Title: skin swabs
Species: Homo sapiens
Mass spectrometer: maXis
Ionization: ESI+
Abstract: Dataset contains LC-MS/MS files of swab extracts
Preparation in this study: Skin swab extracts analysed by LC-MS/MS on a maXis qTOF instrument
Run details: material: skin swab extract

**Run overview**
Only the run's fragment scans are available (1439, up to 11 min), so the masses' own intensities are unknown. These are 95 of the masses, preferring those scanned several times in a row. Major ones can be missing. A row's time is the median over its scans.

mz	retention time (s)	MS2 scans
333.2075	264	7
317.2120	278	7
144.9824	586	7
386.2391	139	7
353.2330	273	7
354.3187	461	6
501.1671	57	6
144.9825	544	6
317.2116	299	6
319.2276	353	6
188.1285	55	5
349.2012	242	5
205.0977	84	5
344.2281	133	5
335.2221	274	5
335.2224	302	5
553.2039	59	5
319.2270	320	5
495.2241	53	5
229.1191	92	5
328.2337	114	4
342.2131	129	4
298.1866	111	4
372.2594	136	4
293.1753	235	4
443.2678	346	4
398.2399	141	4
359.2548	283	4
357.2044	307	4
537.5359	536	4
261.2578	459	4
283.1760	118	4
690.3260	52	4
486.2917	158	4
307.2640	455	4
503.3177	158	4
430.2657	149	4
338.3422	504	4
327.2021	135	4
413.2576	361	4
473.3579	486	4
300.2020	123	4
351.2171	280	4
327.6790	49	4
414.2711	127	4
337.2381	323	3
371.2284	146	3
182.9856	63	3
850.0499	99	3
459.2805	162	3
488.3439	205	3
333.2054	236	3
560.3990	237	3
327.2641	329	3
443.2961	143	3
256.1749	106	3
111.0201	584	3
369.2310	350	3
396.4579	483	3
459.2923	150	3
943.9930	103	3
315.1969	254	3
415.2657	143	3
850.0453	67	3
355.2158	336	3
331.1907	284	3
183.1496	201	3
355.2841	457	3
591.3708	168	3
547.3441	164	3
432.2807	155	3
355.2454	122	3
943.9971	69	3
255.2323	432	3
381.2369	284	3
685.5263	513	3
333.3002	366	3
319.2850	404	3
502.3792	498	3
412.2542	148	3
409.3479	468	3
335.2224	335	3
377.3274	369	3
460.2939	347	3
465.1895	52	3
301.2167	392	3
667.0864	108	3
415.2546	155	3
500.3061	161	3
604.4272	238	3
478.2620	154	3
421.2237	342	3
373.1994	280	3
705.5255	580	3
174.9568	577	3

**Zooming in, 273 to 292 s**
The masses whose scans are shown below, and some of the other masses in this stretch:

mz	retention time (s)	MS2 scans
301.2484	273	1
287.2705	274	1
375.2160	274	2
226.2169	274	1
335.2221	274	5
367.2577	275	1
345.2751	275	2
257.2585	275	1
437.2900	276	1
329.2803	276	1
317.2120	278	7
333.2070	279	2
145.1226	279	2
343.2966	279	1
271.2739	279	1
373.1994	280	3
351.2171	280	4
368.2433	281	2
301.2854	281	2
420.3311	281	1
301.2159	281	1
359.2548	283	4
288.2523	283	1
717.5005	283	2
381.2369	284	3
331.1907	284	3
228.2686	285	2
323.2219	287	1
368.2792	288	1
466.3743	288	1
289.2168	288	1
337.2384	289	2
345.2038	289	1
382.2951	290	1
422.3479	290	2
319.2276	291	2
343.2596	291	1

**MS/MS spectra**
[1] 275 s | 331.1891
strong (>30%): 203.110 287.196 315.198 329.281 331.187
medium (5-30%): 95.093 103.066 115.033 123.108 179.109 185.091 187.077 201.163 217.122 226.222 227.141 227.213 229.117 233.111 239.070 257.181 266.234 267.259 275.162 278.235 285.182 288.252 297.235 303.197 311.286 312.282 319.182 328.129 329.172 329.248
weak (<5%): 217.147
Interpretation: Tentative composition C20H27O4+. Some main peaks are unassigned, so the spectrum may be mixed.

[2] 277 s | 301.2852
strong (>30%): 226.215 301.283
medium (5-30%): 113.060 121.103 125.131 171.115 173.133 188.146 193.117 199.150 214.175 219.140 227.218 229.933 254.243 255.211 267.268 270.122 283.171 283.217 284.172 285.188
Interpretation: Tentative composition C17H37N2O2+. This scan alone may not settle the call.

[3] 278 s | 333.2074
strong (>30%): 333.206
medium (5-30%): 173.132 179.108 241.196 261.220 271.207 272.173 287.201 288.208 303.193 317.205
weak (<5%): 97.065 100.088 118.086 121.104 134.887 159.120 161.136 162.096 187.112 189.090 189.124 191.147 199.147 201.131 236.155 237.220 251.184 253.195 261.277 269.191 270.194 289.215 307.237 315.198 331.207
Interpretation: Ion C20H29O4+, likely [M+H]+ of C20H28O4; structure open.
Fragment ions: 333.206 = precursor; 315.198 = C20H27O3+; 303.193 = C19H27O3+; 289.215 = C19H29O2+; 287.201 = C19H27O2+; 271.207 = C19H27O+; 269.191 = C19H25O+; 261.220 = C18H29O+; 253.195 = C19H25+; 241.196 = C18H25+; 199.147 = C15H19+; 189.090 = C12H13O2+; 187.112 = C13H15O+; 179.108 = C11H15O2+; 173.132 = C13H17+; 97.065 = C6H9O+

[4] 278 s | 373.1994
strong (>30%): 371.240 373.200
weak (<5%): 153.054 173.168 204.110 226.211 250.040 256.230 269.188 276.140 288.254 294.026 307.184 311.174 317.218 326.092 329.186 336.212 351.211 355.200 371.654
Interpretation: Composition C20H30NaO5+; not identified further. This ion alone may not settle the call.

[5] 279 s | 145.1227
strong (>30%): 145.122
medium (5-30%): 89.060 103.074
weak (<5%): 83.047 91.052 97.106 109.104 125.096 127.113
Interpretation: Ion C8H17O2+, likely [M+H]+ of C8H16O2; structure open. This scan alone may not settle the call.
Fragment ions: 145.122 = precursor; 127.113 = C8H15O+; 103.074 = C5H11O2+
Structure candidates for C8H16O2 [M+H]+, most likely first: octanoate, CCCCCCCC(=O)O (0.21); 6-Methylheptanoic acid, CC(C)CCCCC(=O)O (0.05); Methyl heptanoate, CCCCCCC(=O)OC (0.04); other (0.70)

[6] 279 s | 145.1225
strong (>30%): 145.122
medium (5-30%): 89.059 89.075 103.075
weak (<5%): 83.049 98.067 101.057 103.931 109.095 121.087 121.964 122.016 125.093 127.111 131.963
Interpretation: Ion C8H17O2+, likely [M+H]+ of C8H16O2; structure open.
Fragment ions: 145.122 = precursor; 127.111 = C8H15O+; 103.075 = C5H11O2+; 83.049 = C5H7O+
Structure candidates for C8H16O2 [M+H]+, most likely first: Methyl heptanoate, CCCCCCC(=O)OC (0.38); octanoate, CCCCCCCC(=O)O (0.32); Hexyl acetate, CCCCCCOC(C)=O (0.06); other (0.24)

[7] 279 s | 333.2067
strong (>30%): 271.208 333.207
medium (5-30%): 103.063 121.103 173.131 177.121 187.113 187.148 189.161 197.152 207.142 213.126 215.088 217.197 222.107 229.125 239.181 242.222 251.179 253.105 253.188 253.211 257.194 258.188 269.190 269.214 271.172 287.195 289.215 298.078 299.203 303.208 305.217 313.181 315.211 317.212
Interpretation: Ion C20H29O4+, likely [M+H]+ of C20H28O4; structure open.

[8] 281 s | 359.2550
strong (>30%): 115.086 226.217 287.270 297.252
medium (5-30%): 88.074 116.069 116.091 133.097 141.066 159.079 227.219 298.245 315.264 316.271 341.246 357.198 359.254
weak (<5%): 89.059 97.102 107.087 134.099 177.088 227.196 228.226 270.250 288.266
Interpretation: Ion C18H35N2O5+, likely [M+H]+ of C18H34N2O5; structure open. Class: Carboxylic acids and derivatives.
Fragment ions: 359.254 = precursor; 341.246 = C18H33N2O4+; 315.264 = C17H35N2O3+; 297.252 = C17H33N2O2+; 287.270 = C16H35N2O2+; 226.217 = C14H28NO+; 159.079 = C11H11O+; 141.066 = C6H9N2O2+; 133.097 = C5H13N2O2+; 116.069 = C5H10NO2+; 115.086 = C5H11N2O+; 88.074 = C4H10NO+

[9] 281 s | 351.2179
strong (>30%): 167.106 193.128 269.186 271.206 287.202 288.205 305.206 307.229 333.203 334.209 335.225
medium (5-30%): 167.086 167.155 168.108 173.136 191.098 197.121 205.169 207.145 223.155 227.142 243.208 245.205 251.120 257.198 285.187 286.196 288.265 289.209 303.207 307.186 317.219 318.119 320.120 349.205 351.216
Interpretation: Tentative composition C20H31O5+. Some main peaks are unassigned, so the spectrum may be mixed.

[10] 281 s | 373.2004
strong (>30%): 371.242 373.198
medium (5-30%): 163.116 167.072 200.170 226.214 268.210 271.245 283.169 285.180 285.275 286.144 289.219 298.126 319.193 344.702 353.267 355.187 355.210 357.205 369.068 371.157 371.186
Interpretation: Composition C20H30NaO5+; not identified further. This ion alone may not settle the call.

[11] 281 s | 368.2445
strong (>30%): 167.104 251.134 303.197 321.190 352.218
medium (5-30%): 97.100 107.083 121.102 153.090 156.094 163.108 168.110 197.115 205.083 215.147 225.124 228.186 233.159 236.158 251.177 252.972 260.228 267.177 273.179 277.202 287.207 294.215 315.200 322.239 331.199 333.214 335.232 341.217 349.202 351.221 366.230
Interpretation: Tentative composition C20H34NO5+. Some main peaks are unassigned, so the spectrum may be mixed.

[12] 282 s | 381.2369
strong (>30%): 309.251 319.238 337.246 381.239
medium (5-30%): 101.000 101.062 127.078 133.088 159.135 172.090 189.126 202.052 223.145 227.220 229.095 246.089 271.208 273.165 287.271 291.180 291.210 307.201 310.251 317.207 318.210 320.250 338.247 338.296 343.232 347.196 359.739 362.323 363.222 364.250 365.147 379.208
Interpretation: Elutes with scan 8, and the two masses fit one molecule, C18H34N2O5, as [M+H]+ there and [M+Na]+ here. That would make the ion C18H34N2NaO5+.
Fragment ions: 381.239 = precursor; 363.222 = C18H32N2NaO4+; 337.246 = C17H34N2NaO3+; 319.238 = C17H32N2NaO2+; 273.165 = C12H26NaO5+

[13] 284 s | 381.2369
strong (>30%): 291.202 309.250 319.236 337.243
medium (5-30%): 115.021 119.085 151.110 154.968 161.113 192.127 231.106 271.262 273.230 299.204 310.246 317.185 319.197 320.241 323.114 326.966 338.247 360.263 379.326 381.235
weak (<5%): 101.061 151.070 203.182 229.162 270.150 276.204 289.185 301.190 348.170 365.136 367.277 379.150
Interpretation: Appears at about the same time as scan 8, and together they fit one molecule, C18H34N2O5, as [M+H]+ there and [M+Na]+ here. That would make the ion C18H34N2NaO5+.
Fragment ions: 381.235 = precursor; 337.243 = C17H34N2NaO3+; 319.236 = C17H32N2NaO2+; 319.197 = C16H28N2NaO3+; 291.202 = C15H28N2NaO2+; 273.230 = C16H30N2Na+; 151.070 = C4H11N2O4+; 101.061 = C5H9O2+

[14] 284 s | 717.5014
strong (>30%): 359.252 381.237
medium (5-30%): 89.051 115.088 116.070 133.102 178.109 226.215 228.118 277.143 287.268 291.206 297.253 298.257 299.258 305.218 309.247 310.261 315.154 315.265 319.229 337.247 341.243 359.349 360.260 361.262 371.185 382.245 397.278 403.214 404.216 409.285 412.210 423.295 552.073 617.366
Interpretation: Elutes with scan 8, and the two masses fit one molecule, C18H34N2O5, as [M+H]+ there and [2M+H]+ here. Without that clue: The ion at 359.252 would be the monomer if this is a proton-bound dimer. By mass alone: 116.070 C5H10NO2+, 115.088 C5H11N2O+.

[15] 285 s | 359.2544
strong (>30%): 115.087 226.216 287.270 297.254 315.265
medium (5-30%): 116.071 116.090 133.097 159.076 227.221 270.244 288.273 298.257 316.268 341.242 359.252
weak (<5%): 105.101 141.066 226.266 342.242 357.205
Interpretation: Ion C18H35N2O5+, likely [M+H]+ of C18H34N2O5; structure open. Class: Carboxylic acids and derivatives.
Fragment ions: 359.252 = precursor; 341.242 = C18H33N2O4+; 315.265 = C17H35N2O3+; 297.254 = C17H33N2O2+; 287.270 = C16H35N2O2+; 270.244 = C16H32NO2+; 226.216 = C14H28NO+; 159.076 = C6H11N2O3+; 133.097 = C5H13N2O2+; 116.071 = C5H10NO2+; 115.087 = C5H11N2O+

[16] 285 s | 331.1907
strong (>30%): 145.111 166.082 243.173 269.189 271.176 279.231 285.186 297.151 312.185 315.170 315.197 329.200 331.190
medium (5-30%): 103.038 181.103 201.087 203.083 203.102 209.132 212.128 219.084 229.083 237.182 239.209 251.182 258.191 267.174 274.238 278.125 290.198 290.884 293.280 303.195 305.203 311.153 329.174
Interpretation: Tentative composition C20H27O4+. Some main peaks are unassigned, so the spectrum may be mixed.

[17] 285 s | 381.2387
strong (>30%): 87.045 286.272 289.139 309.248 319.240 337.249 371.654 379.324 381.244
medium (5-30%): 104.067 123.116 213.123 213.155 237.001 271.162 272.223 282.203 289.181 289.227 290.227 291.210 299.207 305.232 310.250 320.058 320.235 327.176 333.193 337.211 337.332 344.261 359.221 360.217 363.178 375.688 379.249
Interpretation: Appears at about the same time as scan 8, and the two masses fit one molecule, C18H34N2O5, as [M+H]+ there and [M+Na]+ here. That would make the ion C18H34N2NaO5+.
Fragment ions: 337.249 = C17H34N2NaO3+; 309.248 = C16H34N2NaO2+; 305.232 = C16H33O5+; 289.181 = C18H25O3+; 272.223 = C15H30NO3+; 213.155 = C9H22N2NaO2+; 123.116 = C9H15+; 87.045 = C4H7O2+

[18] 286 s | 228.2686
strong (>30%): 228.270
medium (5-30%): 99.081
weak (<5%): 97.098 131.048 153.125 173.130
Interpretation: Tentative composition C15H34N+.

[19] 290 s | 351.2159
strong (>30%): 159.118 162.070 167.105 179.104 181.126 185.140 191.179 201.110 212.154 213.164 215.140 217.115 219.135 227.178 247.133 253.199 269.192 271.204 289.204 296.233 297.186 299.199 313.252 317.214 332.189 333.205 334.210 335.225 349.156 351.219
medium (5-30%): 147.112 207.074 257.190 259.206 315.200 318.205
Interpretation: Composition C20H31O5+; not identified further.
Fragment ions: 351.219 = precursor; 333.205 = C20H29O4+; 297.186 = C20H25O2+; 271.204 = C19H27O+; 269.192 = C19H25O+; 259.206 = C18H27O+; 257.190 = C18H25O+; 247.133 = C15H19O3+; 227.178 = C17H23+; 219.135 = C14H19O2+; 213.164 = C16H21+; 201.110 = C10H17O4+; 191.179 = C14H23+; 167.105 = C10H15O2+; 159.118 = C12H15+

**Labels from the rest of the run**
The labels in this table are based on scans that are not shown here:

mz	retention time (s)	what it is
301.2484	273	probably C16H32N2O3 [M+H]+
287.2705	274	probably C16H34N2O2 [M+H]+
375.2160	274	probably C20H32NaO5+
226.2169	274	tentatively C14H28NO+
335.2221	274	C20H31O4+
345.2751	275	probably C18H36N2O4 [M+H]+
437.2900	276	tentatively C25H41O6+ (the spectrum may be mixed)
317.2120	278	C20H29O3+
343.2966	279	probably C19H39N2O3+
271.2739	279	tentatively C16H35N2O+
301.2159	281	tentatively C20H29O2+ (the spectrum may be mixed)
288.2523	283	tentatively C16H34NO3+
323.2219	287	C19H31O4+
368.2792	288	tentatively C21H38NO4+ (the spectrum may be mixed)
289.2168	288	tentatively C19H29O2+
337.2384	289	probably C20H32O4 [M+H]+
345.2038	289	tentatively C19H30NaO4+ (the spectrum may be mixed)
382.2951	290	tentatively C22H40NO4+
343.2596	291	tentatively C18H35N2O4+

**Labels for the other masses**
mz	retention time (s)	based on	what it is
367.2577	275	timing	probably [M+Na]+ of the molecule that gives 345.2751 (C18H36N2O4)
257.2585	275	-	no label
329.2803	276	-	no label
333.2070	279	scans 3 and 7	probably C20H28O4 [M+H]+
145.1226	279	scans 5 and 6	probably C8H16O2 [M+H]+
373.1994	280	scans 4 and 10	probably C20H30NaO5+
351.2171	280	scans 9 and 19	tentatively C20H31O5+ (the spectrum may be mixed)
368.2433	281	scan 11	tentatively C20H34NO5+ (the spectrum may be mixed)
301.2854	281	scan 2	tentatively C17H37N2O2+
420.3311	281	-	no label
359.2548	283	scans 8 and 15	probably C18H34N2O5 [M+H]+
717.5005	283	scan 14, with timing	probably [2M+H]+ of the molecule that gives 359.2548 (C18H34N2O5)
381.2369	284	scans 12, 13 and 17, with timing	probably [M+Na]+ of the molecule that gives 359.2548 (C18H34N2O5)
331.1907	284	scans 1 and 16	tentatively C20H27O4+ (the spectrum may be mixed)
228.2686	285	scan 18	tentatively C15H34N+
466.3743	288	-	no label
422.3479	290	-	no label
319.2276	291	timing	probably [M+H-H2O]+ of the molecule that gives 337.2384 (C20H32O4)

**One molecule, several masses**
- At 275 s, 2 masses probably come from one molecule, C18H36N2O4: 345.2751 [M+H]+ and 367.2577 [M+Na]+.
- At 283 s, 3 masses probably come from one molecule, C18H34N2O5: 359.2548 [M+H]+, 381.2369 [M+Na]+ and 717.5005 [2M+H]+.
- At 289 s, 2 masses probably come from one molecule, C20H32O4: 337.2384 [M+H]+ and 319.2276 [M+H-H2O]+.